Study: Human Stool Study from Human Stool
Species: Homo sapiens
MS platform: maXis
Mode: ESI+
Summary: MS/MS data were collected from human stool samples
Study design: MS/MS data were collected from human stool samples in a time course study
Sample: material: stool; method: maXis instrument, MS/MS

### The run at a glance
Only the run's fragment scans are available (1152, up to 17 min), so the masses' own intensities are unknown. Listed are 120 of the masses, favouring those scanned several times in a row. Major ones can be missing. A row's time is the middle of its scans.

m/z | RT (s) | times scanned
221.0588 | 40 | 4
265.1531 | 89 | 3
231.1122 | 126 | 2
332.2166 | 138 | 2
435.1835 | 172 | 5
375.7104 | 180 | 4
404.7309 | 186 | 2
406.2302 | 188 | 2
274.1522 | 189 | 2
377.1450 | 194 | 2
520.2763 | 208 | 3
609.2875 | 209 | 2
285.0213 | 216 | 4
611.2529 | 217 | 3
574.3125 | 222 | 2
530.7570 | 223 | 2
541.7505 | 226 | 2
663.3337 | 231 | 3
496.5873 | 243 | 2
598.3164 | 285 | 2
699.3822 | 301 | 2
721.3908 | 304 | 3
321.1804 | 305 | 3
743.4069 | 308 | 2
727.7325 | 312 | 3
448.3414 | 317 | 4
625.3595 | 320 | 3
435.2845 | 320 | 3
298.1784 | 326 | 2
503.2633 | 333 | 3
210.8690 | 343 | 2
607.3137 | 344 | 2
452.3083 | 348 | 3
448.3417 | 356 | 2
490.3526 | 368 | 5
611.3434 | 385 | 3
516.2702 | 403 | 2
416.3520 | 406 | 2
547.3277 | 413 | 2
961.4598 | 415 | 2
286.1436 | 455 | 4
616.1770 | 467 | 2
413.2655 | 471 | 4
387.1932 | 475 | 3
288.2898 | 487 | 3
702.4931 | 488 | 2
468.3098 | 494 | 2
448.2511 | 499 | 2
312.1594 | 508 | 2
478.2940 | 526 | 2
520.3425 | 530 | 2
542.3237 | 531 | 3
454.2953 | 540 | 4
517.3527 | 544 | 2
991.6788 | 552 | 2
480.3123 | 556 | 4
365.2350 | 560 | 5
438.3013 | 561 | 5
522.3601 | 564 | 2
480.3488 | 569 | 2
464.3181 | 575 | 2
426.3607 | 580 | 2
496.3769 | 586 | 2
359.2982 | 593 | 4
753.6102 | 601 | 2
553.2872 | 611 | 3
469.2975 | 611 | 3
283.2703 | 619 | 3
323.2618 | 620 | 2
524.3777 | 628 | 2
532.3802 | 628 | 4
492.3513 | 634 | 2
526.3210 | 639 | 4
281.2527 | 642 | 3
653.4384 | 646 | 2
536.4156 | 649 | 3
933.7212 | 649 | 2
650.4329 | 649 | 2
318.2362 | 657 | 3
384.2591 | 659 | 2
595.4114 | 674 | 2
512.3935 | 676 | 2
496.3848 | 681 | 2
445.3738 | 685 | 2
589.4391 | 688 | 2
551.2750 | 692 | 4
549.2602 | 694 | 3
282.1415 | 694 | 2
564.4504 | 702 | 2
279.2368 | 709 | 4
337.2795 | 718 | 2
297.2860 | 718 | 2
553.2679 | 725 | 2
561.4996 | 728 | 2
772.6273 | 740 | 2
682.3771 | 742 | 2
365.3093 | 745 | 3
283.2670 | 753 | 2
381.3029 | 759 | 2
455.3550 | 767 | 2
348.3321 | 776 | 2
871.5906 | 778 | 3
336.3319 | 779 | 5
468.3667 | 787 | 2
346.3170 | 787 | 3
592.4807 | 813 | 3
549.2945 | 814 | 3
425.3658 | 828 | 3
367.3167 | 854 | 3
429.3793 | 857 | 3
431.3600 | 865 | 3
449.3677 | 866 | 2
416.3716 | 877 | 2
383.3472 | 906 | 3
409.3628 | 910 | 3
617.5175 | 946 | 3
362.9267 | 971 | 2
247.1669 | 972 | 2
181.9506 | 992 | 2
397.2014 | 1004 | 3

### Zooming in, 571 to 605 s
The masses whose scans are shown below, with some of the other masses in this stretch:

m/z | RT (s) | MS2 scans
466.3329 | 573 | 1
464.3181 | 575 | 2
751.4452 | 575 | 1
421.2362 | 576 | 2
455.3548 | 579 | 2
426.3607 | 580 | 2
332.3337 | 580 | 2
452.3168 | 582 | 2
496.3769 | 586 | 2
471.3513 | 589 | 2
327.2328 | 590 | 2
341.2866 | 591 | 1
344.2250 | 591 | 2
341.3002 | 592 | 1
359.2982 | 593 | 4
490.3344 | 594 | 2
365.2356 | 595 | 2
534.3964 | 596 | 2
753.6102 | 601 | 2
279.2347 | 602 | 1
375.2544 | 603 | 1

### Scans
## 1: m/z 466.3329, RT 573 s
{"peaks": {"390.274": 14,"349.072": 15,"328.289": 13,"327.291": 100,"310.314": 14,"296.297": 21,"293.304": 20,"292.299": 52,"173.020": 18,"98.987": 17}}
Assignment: Ion formula probably C30H44NO3+. Another ion of the same compound would help confirm this. Confidence 0.74.
Peak assignments:
  292.299 = C20H38N+
  296.297 = C19H38NO+
  327.291 = C20H39O3+
  328.289 = C19H38NO3+

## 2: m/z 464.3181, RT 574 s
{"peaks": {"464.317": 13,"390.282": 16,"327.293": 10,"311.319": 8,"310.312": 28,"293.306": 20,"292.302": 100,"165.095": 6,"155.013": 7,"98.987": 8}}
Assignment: C23H47NO6P+; most likely C23H46NO6P as [M+H]+. No structure assigned. Confidence 0.94. Class: Glycerophospholipids.
Peak assignments:
  292.302 = C20H38N+
  310.312 = C20H40NO+
  327.293 = C20H39O3+
  464.317 = precursor
Candidates for C23H46NO6P [M+H]+, with the chance of each:
  CCCCCC=CCC=CCCCCCCCCNCCOP(=O)(O)OCC(O)CO (in silico): 0.14
  something else: 0.86

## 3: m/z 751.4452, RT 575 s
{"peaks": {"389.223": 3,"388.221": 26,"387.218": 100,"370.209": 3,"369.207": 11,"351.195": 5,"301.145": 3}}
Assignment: Ion formula probably C42H64NaO10+. Confidence 0.62.

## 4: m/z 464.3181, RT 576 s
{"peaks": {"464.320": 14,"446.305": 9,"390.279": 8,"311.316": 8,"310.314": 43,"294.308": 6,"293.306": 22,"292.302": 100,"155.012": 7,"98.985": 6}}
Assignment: Tentative: LPE O-18:2 (C23H46NO6P, [M+H]+). The chain is known only by its carbons and double bonds. Compound class: ether lysophosphatidylethanolamine.
Peak assignments:
  292.302 = C20H38N+
  310.314 = C20H40NO+
  390.279 = C20H41NO4P+
  446.305 = C23H45NO5P+
  464.320 = precursor

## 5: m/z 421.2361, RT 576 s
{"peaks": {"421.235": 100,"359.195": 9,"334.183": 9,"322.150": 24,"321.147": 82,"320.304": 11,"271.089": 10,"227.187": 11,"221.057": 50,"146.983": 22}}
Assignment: [M+Na]+ of C18H39O7P; best candidate, uncertain: Tri(butoxyethyl)phosphate, CCCCOCCOP(=O)(OCCOCCCC)OCCOCCCC. Confidence 0.58. Class: Organic phosphoric acids and derivatives.
Peak assignments:
  321.147 = C12H27NaO6P+
  359.195 = C16H33NaO5P+
  421.235 = precursor
Candidates for C18H39O7P [M+Na]+, with the chance of each:
  Tri(butoxyethyl)phosphate, CCCCOCCOP(=O)(OCCOCCCC)OCCOCCCC: 0.61
  something else: 0.39

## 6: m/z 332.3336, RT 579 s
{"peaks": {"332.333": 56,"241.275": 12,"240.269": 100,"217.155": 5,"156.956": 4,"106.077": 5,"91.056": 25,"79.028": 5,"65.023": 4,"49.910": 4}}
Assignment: [M]+ of C23H42N; a weak lead is Benzyl-dimethyl-tetradecylammonium, CCCCCCCCCCCCCC[N+](C)(C)Cc1ccccc1 or something close to it. Confidence 0.58. Class: Benzene and substituted derivatives.
Peak assignments:
  91.056 = C7H7+
  240.269 = C16H34N+
  332.333 = precursor

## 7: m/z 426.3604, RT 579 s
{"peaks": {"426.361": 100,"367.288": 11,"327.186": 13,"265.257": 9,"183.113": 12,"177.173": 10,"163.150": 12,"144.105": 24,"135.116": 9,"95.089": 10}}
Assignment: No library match. No formula scored well. Precursor loses C3H9N to 367.288. Fragments with one fitting formula: 163.150 C12H19+.

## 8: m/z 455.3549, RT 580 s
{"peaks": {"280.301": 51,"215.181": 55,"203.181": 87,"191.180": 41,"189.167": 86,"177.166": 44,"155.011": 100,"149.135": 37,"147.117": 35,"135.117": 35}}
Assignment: Composition C30H47O3+; not identified further. Confidence 0.95.
Peak assignments:
  135.117 = C10H15+
  147.117 = C11H15+
  177.166 = C13H21+
  189.167 = C14H21+
  191.180 = C14H23+
  203.181 = C15H23+
  215.181 = C16H23+
Candidates for C30H46O3 [M+H]+, with the chance of each:
  3-Hydroxy-11-ursen-28,13-olide, CC1CCC23CCC4(C)C5(C)CCC6C(C)(C)C(O)CCC6(C)C5C=CC4(OC2=O)C3C1C: 0.09
  3alpha-hydroxyolean-11-en-28,13beta-olide, CC1(C)CCC23CCC4(C)C5(C)CCC6C(C)(C)C(O)CCC6(C)C5C=CC4(OC2=O)C3C1: 0.03
  something else: 0.88

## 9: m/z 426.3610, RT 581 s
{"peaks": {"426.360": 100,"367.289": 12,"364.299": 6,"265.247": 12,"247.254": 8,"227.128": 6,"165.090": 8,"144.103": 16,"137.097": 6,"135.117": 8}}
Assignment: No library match. No formula scored well. Precursor loses C3H9N to 367.289.

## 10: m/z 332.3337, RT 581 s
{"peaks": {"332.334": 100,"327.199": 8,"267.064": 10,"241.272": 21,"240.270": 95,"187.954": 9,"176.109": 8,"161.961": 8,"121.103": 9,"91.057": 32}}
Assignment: [M]+ of C23H42N; a weak lead is Benzyl-dimethyl-tetradecylammonium, CCCCCCCCCCCCCC[N+](C)(C)Cc1ccccc1 or something close to it. Confidence 0.58. Class: Benzene and substituted derivatives.
Peak assignments:
  121.103 = C9H13+
  240.270 = C16H34N+
  332.334 = precursor

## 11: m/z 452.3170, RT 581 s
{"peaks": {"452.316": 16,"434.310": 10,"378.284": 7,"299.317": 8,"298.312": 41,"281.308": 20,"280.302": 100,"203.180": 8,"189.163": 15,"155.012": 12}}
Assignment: Ion formula probably C22H47NO6P+. The call may need more than this one scan. Confidence 0.56.
Peak assignments:
  189.163 = C14H21+
  203.180 = C15H23+
  280.302 = C19H38N+
  298.312 = C19H40NO+
  434.310 = C22H45NO5P+
  452.316 = precursor

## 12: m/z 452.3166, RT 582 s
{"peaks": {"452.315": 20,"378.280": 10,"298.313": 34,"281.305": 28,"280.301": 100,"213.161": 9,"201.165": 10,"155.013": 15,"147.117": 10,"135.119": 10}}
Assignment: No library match. Candidate ion formulas, none certain: C29H42NO3+ 0.83; C24H42N3O5+ 0.10. If right, neutral C29H41NO3, [M+H]+. Under C29H42NO3+: assigned product ions: 378.280 C26H36NO+, 201.165 C15H21+, 147.117 C11H15+, 135.119 C10H15+.

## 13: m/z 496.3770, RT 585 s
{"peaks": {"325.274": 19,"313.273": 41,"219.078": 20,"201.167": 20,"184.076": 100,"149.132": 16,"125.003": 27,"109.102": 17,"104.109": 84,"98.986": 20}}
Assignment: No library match. No formula scored well. Fragments with one fitting formula: 104.109 C5H14NO+.

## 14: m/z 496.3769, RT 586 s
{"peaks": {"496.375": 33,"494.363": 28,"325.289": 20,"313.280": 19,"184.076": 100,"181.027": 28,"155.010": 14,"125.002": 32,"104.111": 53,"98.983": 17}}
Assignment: Composition C25H55NO6P+; not identified further.

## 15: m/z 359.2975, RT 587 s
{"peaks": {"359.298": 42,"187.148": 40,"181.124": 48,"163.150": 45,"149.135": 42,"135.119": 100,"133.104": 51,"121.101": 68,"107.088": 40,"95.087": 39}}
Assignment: Composition C24H39O2+; not identified further. Confidence 1.00.
Peak assignments:
  95.087 = C7H11+
  121.101 = C9H13+
  135.119 = C10H15+
  149.135 = C11H17+
  163.150 = C12H19+
  181.124 = C11H17O2+
  187.148 = C14H19+
  359.298 = precursor
Candidates for C24H40O3 [M+H-H2O]+, with the chance of each:
  CC(CCC(=O)O)C1CCC2C3CCC4CCCC(O)C4(C)C3CCC12C: 0.05
  Lithocholic acid, CC(CCC(=O)O)C1CCC2C3CCC4CC(O)CCC4(C)C3CCC12C: 0.05
  something else: 0.90

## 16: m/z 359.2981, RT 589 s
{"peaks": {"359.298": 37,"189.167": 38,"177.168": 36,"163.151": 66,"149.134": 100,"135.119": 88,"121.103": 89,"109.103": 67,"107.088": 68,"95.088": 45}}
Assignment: [M+H-H2O]+ of C24H40O3; best candidate, uncertain: Lithocholic acid, CC(CCC(=O)O)C1CCC2C3CCC4CC(O)CCC4(C)C3CCC12C. Confidence 0.58. Class: Steroids and steroid derivatives.
Peak assignments:
  107.088 = C8H11+
  109.103 = C8H13+
  121.103 = C9H13+
  135.119 = C10H15+
  149.134 = C11H17+
  163.151 = C12H19+
  359.298 = precursor
Candidates for C24H40O3 [M+H-H2O]+, with the chance of each:
  Lithocholic acid, CC(CCC(=O)O)C1CCC2C3CCC4CC(O)CCC4(C)C3CCC12C: 0.58
  CC(CCC(=O)O)C1CCC2C3CCC4CCCC(O)C4(C)C3CCC12C: 0.04
  7alpha-Hydroxy-5beta-cholan-24-oic Acid, CC(CCC(=O)O)C1CCC2C3C(O)CC4CCCCC4(C)C3CCC12C: 0.03
  something else: 0.35

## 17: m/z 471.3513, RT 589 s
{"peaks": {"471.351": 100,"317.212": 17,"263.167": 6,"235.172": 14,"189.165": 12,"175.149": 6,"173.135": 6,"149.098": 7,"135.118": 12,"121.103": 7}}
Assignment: Tentative: enoxolone (C30H46O4, [M+H]+), C12(C)CCC3(C)CCC(C)(C(=O)O)CC3C1=CC(=O)C1C3(C)CCC(O)C(C)(C)C3CCC12C, or a close isomer. The isomer CC1(C(=O)O)CCC2(C)CCC3(C)C(=C2C1)CC(=O)C1C2(C)CCC(O)C(C)(C)C2CCC13C fits about as well. Class: Prenol lipids.
Peak assignments:
  121.103 = C9H13+
  135.118 = C10H15+
  149.098 = C10H13O+
  173.135 = C13H17+
  175.149 = C13H19+
  189.165 = C14H21+
  235.172 = C15H23O2+
  263.167 = C16H23O3+
  317.212 = C20H29O3+
  471.351 = precursor

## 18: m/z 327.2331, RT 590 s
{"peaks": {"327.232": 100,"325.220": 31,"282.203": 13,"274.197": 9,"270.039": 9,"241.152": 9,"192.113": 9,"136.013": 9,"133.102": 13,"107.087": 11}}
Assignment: Ion formula probably C22H31O2+. A better scan would help confirm this.

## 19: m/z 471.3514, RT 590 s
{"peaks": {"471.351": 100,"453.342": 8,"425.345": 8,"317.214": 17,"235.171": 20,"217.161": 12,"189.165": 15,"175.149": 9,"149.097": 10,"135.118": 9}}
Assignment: [M+H]+ of C30H46O4; a weak lead is enoxolone, CC1(C(=O)O)CCC2(C)CCC3(C)C(=CC(=O)C4C5(C)CCC(O)C(C)(C)C5CCC43C)C2C1 or something close to it. A better scan would help confirm this. Confidence 0.57.
Peak assignments:
  135.118 = C10H15+
  149.097 = C10H13O+
  175.149 = C13H19+
  189.165 = C14H21+
  217.161 = C15H21O+
  235.171 = C15H23O2+
  317.214 = C20H29O3+
  425.345 = C29H45O2+
  453.342 = C30H45O3+
  471.351 = precursor
Candidates for C30H46O4 [M+H]+, with the chance of each:
  enoxolone, CC1(C(=O)O)CCC2(C)CCC3(C)C(=CC(=O)C4C5(C)CCC(O)C(C)(C)C5CCC43C)C2C1: 0.23
  Obtusilin, CC1CCC2(C(=O)O)CCC3(C)C(=CC(=O)C4C5(C)CCC(O)C(C)(C)C5CCC43C)C2C1C: 0.05
  CC1(OC=O)CCC2(C)CCC3(C)C(=CC(=O)C4C5(C)CCC(O)C(C)(C)C5CCC43C)C2C1: 0.03
  something else: 0.69

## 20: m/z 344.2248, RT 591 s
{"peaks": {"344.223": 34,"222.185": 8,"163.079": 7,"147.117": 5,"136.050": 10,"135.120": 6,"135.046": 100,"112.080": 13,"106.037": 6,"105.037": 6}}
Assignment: Ion formula probably C21H30NO3+. Confidence 0.83. Class: Benzodioxoles.
Peak assignments:
  135.046 = C8H7O2+
  147.117 = C11H15+
  222.185 = C14H24NO+
  344.223 = precursor

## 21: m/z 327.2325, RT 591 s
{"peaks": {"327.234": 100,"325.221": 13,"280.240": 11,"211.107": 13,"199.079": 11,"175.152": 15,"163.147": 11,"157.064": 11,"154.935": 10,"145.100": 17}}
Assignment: Ion formula probably C22H31O2+. A better scan would help confirm this.

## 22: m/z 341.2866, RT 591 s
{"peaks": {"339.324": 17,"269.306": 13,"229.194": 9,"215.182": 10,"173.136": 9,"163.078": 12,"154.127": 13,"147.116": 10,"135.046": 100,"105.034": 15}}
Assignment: Composition C24H37O+; not identified further. A better scan would help confirm this. Much of the strong signal is not assigned to this ion.

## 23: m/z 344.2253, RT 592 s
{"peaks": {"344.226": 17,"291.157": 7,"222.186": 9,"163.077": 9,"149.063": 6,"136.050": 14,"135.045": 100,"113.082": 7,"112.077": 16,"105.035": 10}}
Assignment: C21H30NO3+; most likely C21H29NO3 as [M+H]+. No structure assigned. Confidence 0.78. Class: Benzodioxoles.
Peak assignments:
  105.035 = C7H5O+
  112.077 = C6H10NO+
  135.045 = C8H7O2+
  163.077 = C10H11O2+
  222.186 = C14H24NO+
  344.226 = precursor

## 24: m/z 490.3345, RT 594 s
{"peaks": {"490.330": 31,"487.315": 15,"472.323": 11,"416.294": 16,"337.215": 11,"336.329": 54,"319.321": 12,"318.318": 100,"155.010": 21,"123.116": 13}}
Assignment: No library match. No formula scored well. Precursor loses H2O to 472.323.

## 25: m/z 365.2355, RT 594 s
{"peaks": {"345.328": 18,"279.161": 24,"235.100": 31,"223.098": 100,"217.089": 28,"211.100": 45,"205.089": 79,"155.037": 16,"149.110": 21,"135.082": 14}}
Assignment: Composition C21H33O5+; not identified further. A better scan would help confirm this. Confidence 0.92.
Peak assignments:
  135.082 = C9H11O+
  205.089 = C12H13O3+
  223.098 = C12H15O4+
  235.100 = C13H15O4+
  279.161 = C16H23O4+

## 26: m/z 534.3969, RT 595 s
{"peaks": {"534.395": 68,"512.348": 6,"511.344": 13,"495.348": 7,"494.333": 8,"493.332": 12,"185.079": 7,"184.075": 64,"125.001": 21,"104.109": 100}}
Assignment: Tentatively the lipid LPC O-20:2 (C28H56NO6P, [M+H]+). Confidence 0.66.
Peak assignments:
  104.109 = C5H14NO+
  125.001 = C2H6O4P+
  534.395 = precursor

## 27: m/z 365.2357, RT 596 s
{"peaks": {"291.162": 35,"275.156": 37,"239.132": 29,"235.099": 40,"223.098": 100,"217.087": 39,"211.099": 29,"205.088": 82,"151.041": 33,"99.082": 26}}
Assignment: Ion formula probably C21H33O5+. A better scan would help confirm this. Confidence 0.88.
Peak assignments:
  99.082 = C6H11O+
  151.041 = C8H7O3+
  205.088 = C12H13O3+
  211.099 = C11H15O4+
  223.098 = C12H15O4+
  235.099 = C13H15O4+
  291.162 = C17H23O4+
Candidates for C21H32O5 [M+H]+, with the chance of each:
  CCC(C)C(=O)c1c(O)cc(O)c(CCC(C)(O)CCC=C(C)C)c1O: 0.12
  something else: 0.88

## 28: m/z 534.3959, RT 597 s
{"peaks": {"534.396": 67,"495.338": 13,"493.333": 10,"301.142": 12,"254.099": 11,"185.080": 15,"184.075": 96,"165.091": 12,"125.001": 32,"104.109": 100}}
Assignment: Tentatively the lipid LPC O-20:2 (C28H56NO6P, [M+H]+). Confidence 0.57.
Peak assignments:
  104.109 = C5H14NO+
  125.001 = C2H6O4P+
  165.091 = C10H13O2+
  534.396 = precursor

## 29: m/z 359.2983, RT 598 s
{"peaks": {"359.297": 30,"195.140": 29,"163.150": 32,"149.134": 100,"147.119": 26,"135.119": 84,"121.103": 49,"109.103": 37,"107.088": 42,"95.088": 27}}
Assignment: [M+H-H2O]+ of C24H40O3; best candidate, uncertain: Lithocholic acid, CC(CCC(=O)O)C1CCC2C3CCC4CC(O)CCC4(C)C3CCC12C. Confidence 0.59. Class: Steroids and steroid derivatives.
Peak assignments:
  107.088 = C8H11+
  109.103 = C8H13+
  121.103 = C9H13+
  135.119 = C10H15+
  147.119 = C11H15+
  149.134 = C11H17+
  163.150 = C12H19+
  195.140 = C12H19O2+
  359.297 = precursor
Candidates for C24H40O3 [M+H-H2O]+, with the chance of each:
  Lithocholic acid, CC(CCC(=O)O)C1CCC2C3CCC4CC(O)CCC4(C)C3CCC12C: 0.59
  CC(CCC(=O)O)C1CCC2C3CCC4CCCC(O)C4(C)C3CCC12C: 0.04
  7alpha-Hydroxy-5beta-cholan-24-oic Acid, CC(CCC(=O)O)C1CCC2C3C(O)CC4CCCCC4(C)C3CCC12C: 0.03
  something else: 0.34

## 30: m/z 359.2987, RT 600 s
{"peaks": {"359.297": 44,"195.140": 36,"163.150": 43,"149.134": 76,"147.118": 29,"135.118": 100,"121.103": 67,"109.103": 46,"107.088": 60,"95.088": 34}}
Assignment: [M+H-H2O]+ of C24H40O3; best candidate, uncertain: Lithocholic acid, CC(CCC(=O)O)C1CCC2C3CCC4CC(O)CCC4(C)C3CCC12C. Confidence 0.59. Class: Steroids and steroid derivatives.
Peak assignments:
  95.088 = C7H11+
  107.088 = C8H11+
  109.103 = C8H13+
  121.103 = C9H13+
  135.118 = C10H15+
  147.118 = C11H15+
  149.134 = C11H17+
  163.150 = C12H19+
  195.140 = C12H19O2+
  359.297 = precursor
Candidates for C24H40O3 [M+H-H2O]+, with the chance of each:
  Lithocholic acid, CC(CCC(=O)O)C1CCC2C3CCC4CC(O)CCC4(C)C3CCC12C: 0.59
  CC(CCC(=O)O)C1CCC2C3CCC4CCCC(O)C4(C)C3CCC12C: 0.04
  7alpha-Hydroxy-5beta-cholan-24-oic Acid, CC(CCC(=O)O)C1CCC2C3C(O)CC4CCCCC4(C)C3CCC12C: 0.03
  something else: 0.34

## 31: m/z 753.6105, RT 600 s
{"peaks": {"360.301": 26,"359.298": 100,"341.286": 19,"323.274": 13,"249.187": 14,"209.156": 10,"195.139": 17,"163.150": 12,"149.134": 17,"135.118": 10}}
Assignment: Composition C48H81O6+; not identified further. Confidence 1.00. Class: Steroids and steroid derivatives.
Peak assignments:
  135.118 = C10H15+
  149.134 = C11H17+
  163.150 = C12H19+
  195.139 = C12H19O2+
  209.156 = C13H21O2+
  249.187 = C16H25O2+
  323.274 = C24H35+
  341.286 = C24H37O+
  359.298 = C24H39O2+

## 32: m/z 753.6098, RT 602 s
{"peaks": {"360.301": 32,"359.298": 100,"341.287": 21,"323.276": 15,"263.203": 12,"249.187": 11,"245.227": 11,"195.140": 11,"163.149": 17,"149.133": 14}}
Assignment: Composition C48H81O6+; not identified further. Confidence 1.00. Class: Steroids and steroid derivatives.
Peak assignments:
  149.133 = C11H17+
  163.149 = C12H19+
  195.140 = C12H19O2+
  245.227 = C18H29+
  249.187 = C16H25O2+
  263.203 = C17H27O2+
  323.276 = C24H35+
  341.287 = C24H37O+
  359.298 = C24H39O2+

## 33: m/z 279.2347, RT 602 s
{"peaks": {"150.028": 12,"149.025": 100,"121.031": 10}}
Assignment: Ion formula probably C18H31O2+. A better scan would help confirm this. Much of the strong signal is not assigned to this ion.

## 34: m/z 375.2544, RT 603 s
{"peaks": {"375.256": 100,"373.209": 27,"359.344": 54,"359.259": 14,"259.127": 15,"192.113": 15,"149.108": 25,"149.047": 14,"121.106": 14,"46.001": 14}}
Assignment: Ion formula probably C23H35O4+. A better scan would help confirm this. Much of the strong signal is not assigned to this ion.

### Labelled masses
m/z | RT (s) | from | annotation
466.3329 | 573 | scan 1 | tentatively C30H44NO3+
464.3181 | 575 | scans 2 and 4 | tentatively LPE O-18:2 or an isomer, C23H46NO6P [M+H]+
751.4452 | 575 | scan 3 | tentatively C42H64NaO10+
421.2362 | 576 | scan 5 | tentatively Tri(butoxyethyl)phosphate, C18H39O7P [M+Na]+, usually a lab contaminant
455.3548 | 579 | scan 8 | C30H47O3+
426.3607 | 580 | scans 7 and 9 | unknown
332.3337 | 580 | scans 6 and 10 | tentatively Benzyl-dimethyl-tetradecylammonium or an isomer, C23H42N [M]+, usually a lab contaminant
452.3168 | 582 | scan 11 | tentatively C22H47NO6P+
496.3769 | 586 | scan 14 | probably C25H55NO6P+
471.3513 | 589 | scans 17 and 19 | tentatively enoxolone or an isomer, C30H46O4 [M+H]+
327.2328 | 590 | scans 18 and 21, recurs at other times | tentatively C22H31O2+ (perhaps background, or a peak's tail)
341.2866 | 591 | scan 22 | probably C24H37O+ (the spectrum may be mixed)
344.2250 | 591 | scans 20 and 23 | probably C21H29NO3 [M+H]+
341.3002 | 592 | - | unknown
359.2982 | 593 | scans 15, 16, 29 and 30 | tentatively Lithocholic acid, C24H40O3 [M+H-H2O]+
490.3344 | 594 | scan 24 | unknown
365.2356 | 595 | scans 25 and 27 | probably C21H33O5+
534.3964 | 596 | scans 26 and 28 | tentatively LPC O-20:2, C28H56NO6P [M+H]+
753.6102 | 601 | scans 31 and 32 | C48H81O6+
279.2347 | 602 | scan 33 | tentatively C18H31O2+ (the spectrum may be mixed)
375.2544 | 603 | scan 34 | tentatively C23H35O4+ (the spectrum may be mixed)